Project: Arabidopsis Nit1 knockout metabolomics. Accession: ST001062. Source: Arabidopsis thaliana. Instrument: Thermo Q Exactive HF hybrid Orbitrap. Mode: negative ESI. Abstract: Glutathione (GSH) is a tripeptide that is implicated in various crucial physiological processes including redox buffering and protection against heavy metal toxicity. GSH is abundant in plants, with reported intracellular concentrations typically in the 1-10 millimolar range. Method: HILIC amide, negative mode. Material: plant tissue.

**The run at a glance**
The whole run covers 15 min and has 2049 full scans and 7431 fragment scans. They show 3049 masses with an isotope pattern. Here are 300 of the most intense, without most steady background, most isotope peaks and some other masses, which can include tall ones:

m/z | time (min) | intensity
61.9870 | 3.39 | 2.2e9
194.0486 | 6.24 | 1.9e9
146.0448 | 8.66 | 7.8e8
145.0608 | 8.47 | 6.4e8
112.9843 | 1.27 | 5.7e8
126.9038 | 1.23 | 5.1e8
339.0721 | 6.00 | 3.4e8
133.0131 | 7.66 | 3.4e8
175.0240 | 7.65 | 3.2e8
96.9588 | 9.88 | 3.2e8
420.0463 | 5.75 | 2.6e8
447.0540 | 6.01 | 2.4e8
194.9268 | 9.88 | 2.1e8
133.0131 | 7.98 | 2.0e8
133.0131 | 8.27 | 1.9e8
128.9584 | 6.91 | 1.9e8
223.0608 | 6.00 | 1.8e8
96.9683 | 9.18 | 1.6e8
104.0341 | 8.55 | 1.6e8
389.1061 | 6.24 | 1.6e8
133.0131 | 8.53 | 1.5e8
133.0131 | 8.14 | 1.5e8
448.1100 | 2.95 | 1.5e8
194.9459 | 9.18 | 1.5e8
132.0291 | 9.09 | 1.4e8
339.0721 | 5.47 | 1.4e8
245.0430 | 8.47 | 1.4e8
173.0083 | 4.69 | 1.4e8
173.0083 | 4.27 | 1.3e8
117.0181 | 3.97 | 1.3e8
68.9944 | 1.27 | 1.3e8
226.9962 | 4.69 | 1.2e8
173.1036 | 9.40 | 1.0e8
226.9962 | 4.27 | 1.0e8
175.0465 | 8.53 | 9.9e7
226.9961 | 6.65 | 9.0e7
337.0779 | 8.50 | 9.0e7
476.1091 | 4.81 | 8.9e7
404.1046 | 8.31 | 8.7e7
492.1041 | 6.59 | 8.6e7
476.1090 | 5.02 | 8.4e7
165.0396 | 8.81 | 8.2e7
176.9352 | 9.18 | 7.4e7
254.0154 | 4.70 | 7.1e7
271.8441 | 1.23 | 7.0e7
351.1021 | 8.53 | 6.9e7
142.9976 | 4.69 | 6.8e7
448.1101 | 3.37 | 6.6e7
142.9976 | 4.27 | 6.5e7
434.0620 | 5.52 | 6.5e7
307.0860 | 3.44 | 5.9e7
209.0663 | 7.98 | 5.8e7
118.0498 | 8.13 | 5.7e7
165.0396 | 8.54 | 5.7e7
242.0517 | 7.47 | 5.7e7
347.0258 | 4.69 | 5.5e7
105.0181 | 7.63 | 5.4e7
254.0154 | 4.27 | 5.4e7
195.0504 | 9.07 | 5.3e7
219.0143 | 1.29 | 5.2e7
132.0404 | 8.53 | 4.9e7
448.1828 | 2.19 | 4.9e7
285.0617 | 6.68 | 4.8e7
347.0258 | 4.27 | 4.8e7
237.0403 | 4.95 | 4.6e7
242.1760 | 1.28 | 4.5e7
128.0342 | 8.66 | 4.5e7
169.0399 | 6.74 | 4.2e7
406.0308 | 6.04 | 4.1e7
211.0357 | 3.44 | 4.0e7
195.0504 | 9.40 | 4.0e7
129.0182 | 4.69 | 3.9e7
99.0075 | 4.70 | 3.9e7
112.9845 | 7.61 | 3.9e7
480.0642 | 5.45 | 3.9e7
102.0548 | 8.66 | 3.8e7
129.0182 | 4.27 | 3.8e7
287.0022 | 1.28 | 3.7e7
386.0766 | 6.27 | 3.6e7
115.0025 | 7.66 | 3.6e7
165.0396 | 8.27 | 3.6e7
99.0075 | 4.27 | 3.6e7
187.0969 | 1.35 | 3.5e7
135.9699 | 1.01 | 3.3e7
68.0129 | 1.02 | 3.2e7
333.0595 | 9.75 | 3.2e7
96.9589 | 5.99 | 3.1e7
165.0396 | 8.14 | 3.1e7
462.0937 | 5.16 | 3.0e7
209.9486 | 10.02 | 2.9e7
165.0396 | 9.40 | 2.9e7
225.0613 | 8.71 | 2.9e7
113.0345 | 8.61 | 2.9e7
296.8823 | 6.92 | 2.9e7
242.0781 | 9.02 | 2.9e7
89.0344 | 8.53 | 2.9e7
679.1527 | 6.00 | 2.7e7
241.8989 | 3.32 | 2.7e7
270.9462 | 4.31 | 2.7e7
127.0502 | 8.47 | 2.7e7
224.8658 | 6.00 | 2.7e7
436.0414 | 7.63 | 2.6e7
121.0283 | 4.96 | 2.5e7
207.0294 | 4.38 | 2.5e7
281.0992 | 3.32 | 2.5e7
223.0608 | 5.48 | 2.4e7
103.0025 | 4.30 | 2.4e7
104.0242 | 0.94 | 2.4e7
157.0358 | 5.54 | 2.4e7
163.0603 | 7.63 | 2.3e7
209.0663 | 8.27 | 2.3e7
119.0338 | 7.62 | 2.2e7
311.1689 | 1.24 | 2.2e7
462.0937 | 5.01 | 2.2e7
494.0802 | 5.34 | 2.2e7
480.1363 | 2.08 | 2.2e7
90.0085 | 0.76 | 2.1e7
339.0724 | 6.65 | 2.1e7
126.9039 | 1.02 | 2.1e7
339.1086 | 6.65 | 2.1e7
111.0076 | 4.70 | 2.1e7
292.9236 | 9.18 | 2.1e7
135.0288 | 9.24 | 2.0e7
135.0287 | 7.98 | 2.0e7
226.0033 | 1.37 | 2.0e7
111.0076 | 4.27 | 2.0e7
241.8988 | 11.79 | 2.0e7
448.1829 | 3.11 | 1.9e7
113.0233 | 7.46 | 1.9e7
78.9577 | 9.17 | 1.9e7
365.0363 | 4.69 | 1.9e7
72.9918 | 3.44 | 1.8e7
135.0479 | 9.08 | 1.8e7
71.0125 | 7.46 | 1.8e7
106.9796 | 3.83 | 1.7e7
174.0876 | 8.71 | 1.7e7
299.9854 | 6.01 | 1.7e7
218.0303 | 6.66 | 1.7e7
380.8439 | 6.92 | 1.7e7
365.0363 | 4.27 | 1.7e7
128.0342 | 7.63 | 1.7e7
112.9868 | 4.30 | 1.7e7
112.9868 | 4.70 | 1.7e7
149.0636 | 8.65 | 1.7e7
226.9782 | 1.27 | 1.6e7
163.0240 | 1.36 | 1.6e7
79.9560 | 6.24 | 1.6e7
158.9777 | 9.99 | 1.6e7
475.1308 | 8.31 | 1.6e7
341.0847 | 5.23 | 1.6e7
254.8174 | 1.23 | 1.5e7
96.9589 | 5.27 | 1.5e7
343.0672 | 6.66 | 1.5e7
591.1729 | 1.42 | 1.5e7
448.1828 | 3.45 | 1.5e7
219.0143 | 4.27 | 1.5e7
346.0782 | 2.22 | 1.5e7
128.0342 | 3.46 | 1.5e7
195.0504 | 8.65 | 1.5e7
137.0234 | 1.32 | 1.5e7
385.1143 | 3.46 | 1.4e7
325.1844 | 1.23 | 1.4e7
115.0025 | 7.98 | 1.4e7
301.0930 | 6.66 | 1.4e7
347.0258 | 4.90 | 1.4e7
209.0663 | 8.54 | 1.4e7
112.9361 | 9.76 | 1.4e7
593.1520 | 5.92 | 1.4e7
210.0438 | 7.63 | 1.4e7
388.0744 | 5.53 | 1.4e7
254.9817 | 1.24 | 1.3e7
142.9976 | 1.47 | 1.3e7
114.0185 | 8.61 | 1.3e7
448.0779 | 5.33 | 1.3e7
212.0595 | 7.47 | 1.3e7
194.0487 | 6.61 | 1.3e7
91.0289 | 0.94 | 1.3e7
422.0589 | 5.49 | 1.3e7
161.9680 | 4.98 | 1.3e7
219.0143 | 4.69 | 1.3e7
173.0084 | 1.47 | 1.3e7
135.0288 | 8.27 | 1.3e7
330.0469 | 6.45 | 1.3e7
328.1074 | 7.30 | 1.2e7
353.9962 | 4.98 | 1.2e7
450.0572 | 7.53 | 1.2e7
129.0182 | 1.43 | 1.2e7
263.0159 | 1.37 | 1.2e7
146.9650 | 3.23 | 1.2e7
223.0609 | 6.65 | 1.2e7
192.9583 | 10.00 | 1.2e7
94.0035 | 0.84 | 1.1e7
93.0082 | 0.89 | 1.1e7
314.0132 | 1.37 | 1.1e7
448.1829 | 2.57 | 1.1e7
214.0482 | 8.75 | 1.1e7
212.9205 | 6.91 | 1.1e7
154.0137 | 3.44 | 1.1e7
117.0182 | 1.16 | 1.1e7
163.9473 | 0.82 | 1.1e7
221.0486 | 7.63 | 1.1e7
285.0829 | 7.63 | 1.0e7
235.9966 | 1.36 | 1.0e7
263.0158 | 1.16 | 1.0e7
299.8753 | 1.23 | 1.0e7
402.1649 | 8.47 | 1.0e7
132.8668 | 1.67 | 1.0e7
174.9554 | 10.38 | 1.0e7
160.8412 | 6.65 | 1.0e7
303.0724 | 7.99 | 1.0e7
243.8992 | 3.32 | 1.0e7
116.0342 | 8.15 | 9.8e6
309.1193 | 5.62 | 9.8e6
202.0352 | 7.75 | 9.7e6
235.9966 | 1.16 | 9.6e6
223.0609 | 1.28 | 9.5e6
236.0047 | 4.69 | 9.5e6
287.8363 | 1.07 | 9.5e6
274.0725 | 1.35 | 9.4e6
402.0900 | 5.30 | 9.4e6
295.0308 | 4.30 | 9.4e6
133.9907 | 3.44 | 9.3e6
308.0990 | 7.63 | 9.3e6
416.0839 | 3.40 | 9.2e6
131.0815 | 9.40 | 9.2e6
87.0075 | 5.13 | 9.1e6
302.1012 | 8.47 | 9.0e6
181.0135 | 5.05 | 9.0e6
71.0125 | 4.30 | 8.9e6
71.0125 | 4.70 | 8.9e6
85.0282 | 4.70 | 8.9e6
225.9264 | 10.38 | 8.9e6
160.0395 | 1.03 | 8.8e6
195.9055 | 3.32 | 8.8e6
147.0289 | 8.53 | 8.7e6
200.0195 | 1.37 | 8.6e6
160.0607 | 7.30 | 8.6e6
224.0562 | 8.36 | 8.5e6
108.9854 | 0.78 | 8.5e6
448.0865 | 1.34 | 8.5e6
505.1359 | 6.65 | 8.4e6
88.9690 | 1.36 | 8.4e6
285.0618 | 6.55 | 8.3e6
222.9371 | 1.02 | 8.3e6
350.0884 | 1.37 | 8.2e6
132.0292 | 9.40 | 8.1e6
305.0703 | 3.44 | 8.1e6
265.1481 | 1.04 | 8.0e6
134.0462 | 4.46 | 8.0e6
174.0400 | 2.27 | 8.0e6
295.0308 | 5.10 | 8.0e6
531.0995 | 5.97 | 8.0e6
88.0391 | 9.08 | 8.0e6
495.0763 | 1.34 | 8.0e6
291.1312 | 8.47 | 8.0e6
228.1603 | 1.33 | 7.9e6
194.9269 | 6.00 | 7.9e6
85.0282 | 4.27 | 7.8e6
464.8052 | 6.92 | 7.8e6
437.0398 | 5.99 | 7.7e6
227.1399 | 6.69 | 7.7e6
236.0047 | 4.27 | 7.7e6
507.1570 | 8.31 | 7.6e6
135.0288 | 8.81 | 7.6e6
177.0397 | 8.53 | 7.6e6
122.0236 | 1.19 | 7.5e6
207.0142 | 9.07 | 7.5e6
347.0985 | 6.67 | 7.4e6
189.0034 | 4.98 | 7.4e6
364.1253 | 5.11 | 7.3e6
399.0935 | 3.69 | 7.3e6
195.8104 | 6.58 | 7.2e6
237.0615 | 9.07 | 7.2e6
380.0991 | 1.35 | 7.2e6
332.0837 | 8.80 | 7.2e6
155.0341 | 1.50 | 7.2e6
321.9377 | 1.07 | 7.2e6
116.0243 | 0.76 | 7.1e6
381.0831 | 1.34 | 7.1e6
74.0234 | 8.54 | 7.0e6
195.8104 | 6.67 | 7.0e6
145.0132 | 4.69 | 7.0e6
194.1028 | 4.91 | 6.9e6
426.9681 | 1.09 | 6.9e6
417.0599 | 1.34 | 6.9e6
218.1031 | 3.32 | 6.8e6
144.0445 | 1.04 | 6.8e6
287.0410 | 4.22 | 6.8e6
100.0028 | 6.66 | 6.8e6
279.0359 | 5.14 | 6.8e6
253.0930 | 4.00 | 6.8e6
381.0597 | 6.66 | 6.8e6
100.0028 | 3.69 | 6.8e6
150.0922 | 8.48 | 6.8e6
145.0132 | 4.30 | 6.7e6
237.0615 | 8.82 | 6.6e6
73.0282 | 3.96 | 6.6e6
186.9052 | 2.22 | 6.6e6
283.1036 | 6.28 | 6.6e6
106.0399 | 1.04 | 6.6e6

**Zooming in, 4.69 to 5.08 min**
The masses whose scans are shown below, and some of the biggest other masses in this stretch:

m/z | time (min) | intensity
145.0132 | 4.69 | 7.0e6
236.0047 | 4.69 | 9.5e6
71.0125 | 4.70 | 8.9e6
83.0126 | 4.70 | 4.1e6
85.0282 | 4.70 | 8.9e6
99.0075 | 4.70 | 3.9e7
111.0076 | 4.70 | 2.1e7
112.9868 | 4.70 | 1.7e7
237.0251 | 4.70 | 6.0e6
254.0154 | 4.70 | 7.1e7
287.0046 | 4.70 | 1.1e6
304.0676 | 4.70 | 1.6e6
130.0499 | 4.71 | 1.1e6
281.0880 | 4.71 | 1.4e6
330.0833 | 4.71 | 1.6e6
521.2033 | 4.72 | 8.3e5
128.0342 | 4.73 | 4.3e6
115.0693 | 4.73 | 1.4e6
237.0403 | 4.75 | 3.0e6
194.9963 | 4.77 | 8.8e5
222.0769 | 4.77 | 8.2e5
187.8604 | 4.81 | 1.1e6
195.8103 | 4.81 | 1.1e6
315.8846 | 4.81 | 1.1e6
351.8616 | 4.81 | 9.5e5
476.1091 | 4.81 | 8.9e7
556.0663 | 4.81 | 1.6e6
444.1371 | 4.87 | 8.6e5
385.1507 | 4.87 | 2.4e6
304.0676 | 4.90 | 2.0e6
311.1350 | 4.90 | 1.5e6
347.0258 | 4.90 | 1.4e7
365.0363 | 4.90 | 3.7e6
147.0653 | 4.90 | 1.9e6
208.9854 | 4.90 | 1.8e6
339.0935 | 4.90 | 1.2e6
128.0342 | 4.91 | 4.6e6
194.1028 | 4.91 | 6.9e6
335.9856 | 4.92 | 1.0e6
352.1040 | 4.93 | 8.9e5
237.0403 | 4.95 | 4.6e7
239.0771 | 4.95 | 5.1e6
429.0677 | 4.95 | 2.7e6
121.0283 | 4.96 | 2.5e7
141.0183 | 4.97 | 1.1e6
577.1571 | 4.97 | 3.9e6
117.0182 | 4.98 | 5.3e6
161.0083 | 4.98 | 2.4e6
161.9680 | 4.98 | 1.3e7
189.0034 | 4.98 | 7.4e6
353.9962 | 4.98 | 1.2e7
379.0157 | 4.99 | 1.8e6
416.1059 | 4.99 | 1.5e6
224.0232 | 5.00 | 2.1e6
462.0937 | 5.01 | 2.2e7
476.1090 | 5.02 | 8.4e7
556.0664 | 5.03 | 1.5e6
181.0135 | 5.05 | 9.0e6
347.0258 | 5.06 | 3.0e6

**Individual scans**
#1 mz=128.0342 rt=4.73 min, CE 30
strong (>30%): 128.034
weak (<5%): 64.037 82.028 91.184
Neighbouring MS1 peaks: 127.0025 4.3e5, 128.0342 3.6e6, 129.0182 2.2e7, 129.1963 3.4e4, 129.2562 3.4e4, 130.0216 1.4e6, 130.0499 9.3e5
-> Ion formula probably C5H6NO3-. This scan alone may not settle the call.

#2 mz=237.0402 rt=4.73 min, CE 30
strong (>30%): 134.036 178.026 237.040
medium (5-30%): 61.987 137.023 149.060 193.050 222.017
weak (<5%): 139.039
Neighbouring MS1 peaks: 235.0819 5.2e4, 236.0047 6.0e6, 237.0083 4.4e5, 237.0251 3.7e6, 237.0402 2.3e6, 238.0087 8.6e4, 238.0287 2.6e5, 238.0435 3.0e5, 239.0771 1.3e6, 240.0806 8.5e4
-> Tentative formulas, best first: C11H9O6-, score 0.97. Assuming C11H9O6-: peaks explained: 193.050 C10H9O4-, 149.060 C9H9O2-, 137.023 C7H5O3-. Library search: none. The spectrum may be mixed.

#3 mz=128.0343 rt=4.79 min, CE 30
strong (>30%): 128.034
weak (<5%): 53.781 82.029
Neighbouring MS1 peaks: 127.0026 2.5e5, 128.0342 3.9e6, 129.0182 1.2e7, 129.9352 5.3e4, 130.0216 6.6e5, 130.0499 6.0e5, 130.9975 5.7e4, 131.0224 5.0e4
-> Ion formula probably C5H6NO3-. This scan alone may not settle the call.
Peak formulas, by exact mass: m/z 82.029 C4H4NO-; m/z 128.034 precursor

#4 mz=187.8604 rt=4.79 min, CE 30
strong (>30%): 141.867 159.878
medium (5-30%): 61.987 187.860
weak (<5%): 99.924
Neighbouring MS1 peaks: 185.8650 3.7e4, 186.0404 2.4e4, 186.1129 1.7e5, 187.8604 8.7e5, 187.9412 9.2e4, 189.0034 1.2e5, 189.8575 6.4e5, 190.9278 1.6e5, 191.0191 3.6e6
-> Reads as inorganic or metal-containing ion.

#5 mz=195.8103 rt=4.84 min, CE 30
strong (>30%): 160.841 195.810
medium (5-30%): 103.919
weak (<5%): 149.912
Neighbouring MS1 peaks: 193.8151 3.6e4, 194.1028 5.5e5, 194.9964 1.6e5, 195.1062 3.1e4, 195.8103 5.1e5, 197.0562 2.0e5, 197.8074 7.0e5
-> Reads as inorganic or metal-containing ion. This scan alone may not settle the call.

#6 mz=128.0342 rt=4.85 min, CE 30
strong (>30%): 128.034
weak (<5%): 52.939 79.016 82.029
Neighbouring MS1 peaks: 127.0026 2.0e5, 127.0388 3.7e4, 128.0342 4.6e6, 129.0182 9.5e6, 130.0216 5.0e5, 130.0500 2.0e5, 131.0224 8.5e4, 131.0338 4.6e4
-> Ion formula probably C5H6NO3-. This scan alone may not settle the call.

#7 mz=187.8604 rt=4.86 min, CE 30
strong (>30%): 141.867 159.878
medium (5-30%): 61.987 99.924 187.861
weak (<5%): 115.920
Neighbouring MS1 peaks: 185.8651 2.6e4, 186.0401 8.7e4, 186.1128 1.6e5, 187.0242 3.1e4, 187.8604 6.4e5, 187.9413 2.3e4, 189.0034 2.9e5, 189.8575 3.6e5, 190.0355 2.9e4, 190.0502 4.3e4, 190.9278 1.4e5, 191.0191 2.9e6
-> Reads as inorganic or metal-containing ion.

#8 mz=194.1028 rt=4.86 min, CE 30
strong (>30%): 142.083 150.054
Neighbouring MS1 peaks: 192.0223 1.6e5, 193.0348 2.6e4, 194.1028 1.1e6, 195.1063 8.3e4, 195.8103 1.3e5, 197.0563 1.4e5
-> Ion formula probably C7H16NO5-. This scan alone may not settle the call.

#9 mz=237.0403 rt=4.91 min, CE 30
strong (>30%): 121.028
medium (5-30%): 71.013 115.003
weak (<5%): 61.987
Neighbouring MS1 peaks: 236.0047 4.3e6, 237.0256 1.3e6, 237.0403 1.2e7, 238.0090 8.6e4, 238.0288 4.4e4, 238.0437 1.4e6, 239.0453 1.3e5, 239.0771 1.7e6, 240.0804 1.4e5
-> Tentatively 2-(benzoyloxy)butanedioic acid, O=C(O)CC(OC(=O)c1ccccc1)C(=O)O (C11H10O6, [M-H]-). Class: Benzene and substituted derivatives.
Ranked candidates for C11H10O6 [M-H]-: 2-(benzoyloxy)butanedioic acid, O=C(O)CC(OC(=O)c1ccccc1)C(=O)O 0.70; other 0.30
Peak formulas, by exact mass: m/z 71.013 C3H3O2-; m/z 115.003 C4H3O4-; m/z 121.028 C7H5O2-

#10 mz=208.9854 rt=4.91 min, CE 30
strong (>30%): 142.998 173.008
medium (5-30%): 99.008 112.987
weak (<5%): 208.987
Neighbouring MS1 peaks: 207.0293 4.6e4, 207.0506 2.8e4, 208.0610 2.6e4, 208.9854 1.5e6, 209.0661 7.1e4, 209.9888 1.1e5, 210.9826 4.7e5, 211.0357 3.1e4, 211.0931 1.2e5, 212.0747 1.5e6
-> Tentatively Dehydroascorbic acid, O=C1OC(C(O)CO)C(=O)C1=O (C6H6O6, [M+Cl]-).
Ranked candidates for C6H6O6 [M+Cl]-: Dehydroascorbic acid, O=C1OC(C(O)CO)C(=O)C1=O 0.53; other 0.47
Peak formulas, by exact mass: m/z 99.008 C4H3O3-; m/z 112.987 C4HO4-; m/z 142.998 C5H3O5-; m/z 173.008 C6H5O6-

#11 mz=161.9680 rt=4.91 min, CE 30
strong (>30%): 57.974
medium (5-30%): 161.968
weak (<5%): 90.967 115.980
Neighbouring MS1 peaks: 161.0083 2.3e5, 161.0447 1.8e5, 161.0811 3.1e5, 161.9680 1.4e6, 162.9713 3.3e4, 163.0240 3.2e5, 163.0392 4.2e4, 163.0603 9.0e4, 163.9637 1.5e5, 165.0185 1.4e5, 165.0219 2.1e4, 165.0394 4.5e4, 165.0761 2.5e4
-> Reads as inorganic or metal-containing ion.

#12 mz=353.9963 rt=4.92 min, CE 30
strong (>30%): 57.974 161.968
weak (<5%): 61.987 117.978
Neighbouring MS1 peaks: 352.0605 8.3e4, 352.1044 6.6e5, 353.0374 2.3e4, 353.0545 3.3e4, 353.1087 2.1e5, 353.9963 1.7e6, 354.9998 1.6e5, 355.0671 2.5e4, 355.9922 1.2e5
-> Reads as inorganic or metal-containing ion. This scan alone may not settle the call.

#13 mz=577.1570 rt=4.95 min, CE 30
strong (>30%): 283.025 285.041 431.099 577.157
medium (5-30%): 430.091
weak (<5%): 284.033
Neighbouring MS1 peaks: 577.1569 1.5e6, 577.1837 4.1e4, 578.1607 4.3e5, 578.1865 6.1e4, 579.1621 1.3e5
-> [M-H]- of C27H30O14; probably Kaempferitrin, CC1OC(Oc2cc(O)c3c(=O)c(OC4OC(C)C(O)C(O)C4O)c(-c4ccc(O)cc4)oc3c2)C(O)C(O)C1O or a near isomer.

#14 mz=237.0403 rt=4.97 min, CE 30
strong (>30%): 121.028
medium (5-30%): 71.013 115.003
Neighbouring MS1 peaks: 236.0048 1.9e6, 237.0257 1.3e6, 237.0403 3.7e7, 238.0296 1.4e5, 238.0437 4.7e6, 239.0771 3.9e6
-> Tentatively 2-(benzoyloxy)butanedioic acid, O=C(O)CC(OC(=O)c1ccccc1)C(=O)O (C11H10O6, [M-H]-).
Ranked candidates for C11H10O6 [M-H]-: 2-(benzoyloxy)butanedioic acid, O=C(O)CC(OC(=O)c1ccccc1)C(=O)O 0.70; other 0.30
Peak formulas, by exact mass: m/z 71.013 C3H3O2-; m/z 115.003 C4H3O4-; m/z 121.028 C7H5O2-

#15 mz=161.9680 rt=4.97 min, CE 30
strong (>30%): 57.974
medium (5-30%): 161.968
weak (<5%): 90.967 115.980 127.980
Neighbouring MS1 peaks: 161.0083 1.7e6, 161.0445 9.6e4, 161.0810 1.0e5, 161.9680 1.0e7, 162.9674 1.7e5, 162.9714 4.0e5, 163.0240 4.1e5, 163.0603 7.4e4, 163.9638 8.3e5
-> Reads as inorganic or metal-containing ion.

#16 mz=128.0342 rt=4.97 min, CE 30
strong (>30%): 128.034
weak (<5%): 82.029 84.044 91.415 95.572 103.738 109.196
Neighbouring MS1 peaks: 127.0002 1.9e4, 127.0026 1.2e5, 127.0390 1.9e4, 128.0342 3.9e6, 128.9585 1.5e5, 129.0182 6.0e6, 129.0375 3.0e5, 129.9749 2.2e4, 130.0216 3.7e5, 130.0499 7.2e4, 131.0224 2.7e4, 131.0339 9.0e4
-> Composition C5H6NO3-; not identified further.

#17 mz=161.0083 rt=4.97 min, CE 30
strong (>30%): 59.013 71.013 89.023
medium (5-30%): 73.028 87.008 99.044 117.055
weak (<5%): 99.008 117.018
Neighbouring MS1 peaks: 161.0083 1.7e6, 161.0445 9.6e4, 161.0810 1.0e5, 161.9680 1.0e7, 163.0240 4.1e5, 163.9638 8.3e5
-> Ion formula probably C5H5O6-.
Peak formulas, by exact mass: m/z 59.013 C2H3O2-; m/z 71.013 C3H3O2-; m/z 73.028 C3H5O2-; m/z 87.008 C3H3O3-; m/z 89.023 C3H5O3-; m/z 117.018 C4H5O4-

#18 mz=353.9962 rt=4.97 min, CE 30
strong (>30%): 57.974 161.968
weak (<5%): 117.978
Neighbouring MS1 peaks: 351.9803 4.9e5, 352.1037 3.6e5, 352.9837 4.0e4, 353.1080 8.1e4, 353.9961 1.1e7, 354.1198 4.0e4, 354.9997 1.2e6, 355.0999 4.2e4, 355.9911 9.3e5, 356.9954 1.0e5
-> Reads as inorganic or metal-containing ion. This scan alone may not settle the call.

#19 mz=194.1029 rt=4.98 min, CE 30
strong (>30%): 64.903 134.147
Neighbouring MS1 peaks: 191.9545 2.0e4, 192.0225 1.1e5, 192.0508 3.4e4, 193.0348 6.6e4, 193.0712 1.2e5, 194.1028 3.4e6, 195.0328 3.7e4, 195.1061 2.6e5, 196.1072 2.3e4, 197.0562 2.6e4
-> Ion formula probably C7H16NO5-. This scan alone may not settle the call.

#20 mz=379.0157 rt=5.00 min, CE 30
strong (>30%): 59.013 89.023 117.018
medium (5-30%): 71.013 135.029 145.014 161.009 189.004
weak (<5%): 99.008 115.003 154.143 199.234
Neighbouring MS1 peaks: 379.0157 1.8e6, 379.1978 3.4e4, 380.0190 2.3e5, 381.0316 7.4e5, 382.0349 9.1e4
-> Low-mass fragments fit 145.014 C5H5O5-, 89.023 C3H5O3-, 71.013 C3H3O2-, 59.013 C2H3O2-. Possible markers: 89.023 (lactate). Tentative formulas, best first: C16H12ClN2O5S-, score 0.11. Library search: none.

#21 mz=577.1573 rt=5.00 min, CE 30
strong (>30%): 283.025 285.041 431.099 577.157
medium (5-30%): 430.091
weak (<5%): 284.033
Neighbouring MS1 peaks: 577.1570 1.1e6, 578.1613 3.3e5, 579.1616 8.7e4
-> [M-H]- of C27H30O14; probably Kaempferitrin, CC1OC(Oc2cc(O)c3c(=O)c(OC4OC(C)C(O)C(O)C4O)c(-c4ccc(O)cc4)oc3c2)C(O)C(O)C1O or a near isomer.

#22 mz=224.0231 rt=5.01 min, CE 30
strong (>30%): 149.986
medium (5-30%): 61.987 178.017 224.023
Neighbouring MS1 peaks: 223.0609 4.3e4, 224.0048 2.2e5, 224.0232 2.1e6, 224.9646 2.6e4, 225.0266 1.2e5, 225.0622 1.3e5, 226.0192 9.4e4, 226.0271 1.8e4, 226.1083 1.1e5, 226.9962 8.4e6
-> Tentative formulas, best first: C6H10NO6S-, score 0.88. Assuming C6H10NO6S-: fragment formulas: 178.017 C5H8NO4S-, 149.986 C3H4NO4S-. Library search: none.

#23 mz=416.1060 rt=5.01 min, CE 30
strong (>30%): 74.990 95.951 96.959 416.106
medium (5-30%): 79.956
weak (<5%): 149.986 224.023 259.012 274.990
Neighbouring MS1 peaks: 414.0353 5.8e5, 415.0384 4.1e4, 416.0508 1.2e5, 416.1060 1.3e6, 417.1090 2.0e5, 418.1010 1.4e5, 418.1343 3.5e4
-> No confident formula. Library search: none.

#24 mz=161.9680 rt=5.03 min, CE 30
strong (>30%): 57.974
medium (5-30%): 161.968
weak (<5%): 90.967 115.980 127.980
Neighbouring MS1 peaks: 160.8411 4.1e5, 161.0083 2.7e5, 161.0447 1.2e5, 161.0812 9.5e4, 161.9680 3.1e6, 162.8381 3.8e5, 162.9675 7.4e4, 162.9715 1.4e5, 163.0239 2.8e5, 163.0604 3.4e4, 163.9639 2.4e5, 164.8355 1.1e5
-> Reads as inorganic or metal-containing ion.

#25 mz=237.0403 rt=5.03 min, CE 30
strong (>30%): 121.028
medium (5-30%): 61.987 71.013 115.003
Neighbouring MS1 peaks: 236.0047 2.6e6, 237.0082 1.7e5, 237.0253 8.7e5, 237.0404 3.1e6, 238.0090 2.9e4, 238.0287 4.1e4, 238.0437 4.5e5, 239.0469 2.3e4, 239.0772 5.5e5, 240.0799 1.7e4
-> Tentatively 2-(benzoyloxy)butanedioic acid, O=C(O)CC(OC(=O)c1ccccc1)C(=O)O (C11H10O6, [M-H]-). Class: Benzene and substituted derivatives.
Ranked candidates for C11H10O6 [M-H]-: 2-(benzoyloxy)butanedioic acid, O=C(O)CC(OC(=O)c1ccccc1)C(=O)O 0.70; other 0.30
Peak formulas, by exact mass: m/z 71.013 C3H3O2-; m/z 115.003 C4H3O4-; m/z 121.028 C7H5O2-

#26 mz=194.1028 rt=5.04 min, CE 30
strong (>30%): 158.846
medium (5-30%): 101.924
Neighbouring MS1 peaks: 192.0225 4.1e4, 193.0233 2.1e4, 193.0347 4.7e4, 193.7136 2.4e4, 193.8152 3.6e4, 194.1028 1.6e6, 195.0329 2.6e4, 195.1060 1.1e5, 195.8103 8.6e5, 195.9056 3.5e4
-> Ion formula probably C7H16NO5-. This scan alone may not settle the call. Much of the strong signal is not assigned to this ion.

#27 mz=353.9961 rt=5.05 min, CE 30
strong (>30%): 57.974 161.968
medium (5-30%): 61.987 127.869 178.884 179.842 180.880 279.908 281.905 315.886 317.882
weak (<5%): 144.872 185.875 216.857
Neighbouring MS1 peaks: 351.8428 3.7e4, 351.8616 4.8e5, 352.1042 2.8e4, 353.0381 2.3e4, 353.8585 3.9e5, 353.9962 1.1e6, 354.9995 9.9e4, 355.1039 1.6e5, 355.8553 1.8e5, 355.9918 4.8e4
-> Reads as inorganic or metal-containing ion.

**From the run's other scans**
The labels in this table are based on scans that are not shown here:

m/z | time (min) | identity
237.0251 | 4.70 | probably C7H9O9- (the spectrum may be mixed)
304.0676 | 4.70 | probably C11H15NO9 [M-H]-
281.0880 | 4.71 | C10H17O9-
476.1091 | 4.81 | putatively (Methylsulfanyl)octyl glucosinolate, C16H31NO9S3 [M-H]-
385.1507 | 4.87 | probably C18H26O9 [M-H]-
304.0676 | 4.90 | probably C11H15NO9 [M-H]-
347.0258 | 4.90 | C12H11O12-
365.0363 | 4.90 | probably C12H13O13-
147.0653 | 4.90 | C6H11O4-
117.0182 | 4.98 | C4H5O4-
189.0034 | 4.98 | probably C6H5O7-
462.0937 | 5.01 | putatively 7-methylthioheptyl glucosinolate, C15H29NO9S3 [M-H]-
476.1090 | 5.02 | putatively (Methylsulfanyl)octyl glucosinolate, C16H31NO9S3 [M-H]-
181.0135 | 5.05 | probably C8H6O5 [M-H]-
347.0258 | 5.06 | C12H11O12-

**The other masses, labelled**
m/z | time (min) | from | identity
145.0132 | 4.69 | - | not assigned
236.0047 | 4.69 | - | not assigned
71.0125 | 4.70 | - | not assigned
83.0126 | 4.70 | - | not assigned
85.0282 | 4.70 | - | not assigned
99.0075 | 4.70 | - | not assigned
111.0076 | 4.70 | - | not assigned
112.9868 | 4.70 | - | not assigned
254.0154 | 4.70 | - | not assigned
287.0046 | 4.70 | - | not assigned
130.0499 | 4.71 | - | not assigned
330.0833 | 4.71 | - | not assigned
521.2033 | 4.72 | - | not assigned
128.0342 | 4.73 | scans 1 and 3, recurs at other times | tentatively C5H6NO3- (perhaps background, or a peak's tail)
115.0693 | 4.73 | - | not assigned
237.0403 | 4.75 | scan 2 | not assigned
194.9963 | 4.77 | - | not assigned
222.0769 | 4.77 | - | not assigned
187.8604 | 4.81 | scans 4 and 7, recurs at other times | probably an inorganic or metal-containing ion (perhaps background, or a peak's tail)
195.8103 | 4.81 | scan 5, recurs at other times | probably an inorganic or metal-containing ion (perhaps background, or a peak's tail)
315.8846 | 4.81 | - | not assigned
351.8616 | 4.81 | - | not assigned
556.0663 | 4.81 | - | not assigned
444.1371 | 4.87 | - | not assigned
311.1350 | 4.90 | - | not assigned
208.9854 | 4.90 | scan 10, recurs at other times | tentatively Dehydroascorbic acid, C6H6O6 [M+Cl]- (perhaps background, or a peak's tail)
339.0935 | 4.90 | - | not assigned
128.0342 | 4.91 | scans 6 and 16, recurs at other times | tentatively C5H6NO3- (perhaps background, or a peak's tail)
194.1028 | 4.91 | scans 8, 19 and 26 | tentatively C7H16NO5-
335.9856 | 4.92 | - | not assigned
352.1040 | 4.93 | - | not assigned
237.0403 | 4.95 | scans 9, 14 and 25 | tentatively 2-(benzoyloxy)butanedioic acid, C11H10O6 [M-H]-
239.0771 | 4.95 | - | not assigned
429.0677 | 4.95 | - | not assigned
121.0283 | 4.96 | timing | probably an in-source fragment of the molecule that gives 237.0403 (tentatively 2-(benzoyloxy)butanedioic acid)
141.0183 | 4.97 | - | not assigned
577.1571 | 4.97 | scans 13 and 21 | likely Kaempferitrin or an isomer, C27H30O14 [M-H]-
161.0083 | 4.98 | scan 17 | tentatively C5H5O6-
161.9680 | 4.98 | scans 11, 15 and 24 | probably an inorganic or metal-containing ion
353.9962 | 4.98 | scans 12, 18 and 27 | probably an inorganic or metal-containing ion
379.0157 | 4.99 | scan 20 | not assigned
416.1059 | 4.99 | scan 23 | not assigned
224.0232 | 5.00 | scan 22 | not assigned
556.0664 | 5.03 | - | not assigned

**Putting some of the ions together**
- At 4.95 min, 2 masses probably come from one molecule, tentatively 2-(benzoyloxy)butanedioic acid (C11H10O6): 237.0403 [M-H]- and 121.0283 fragment.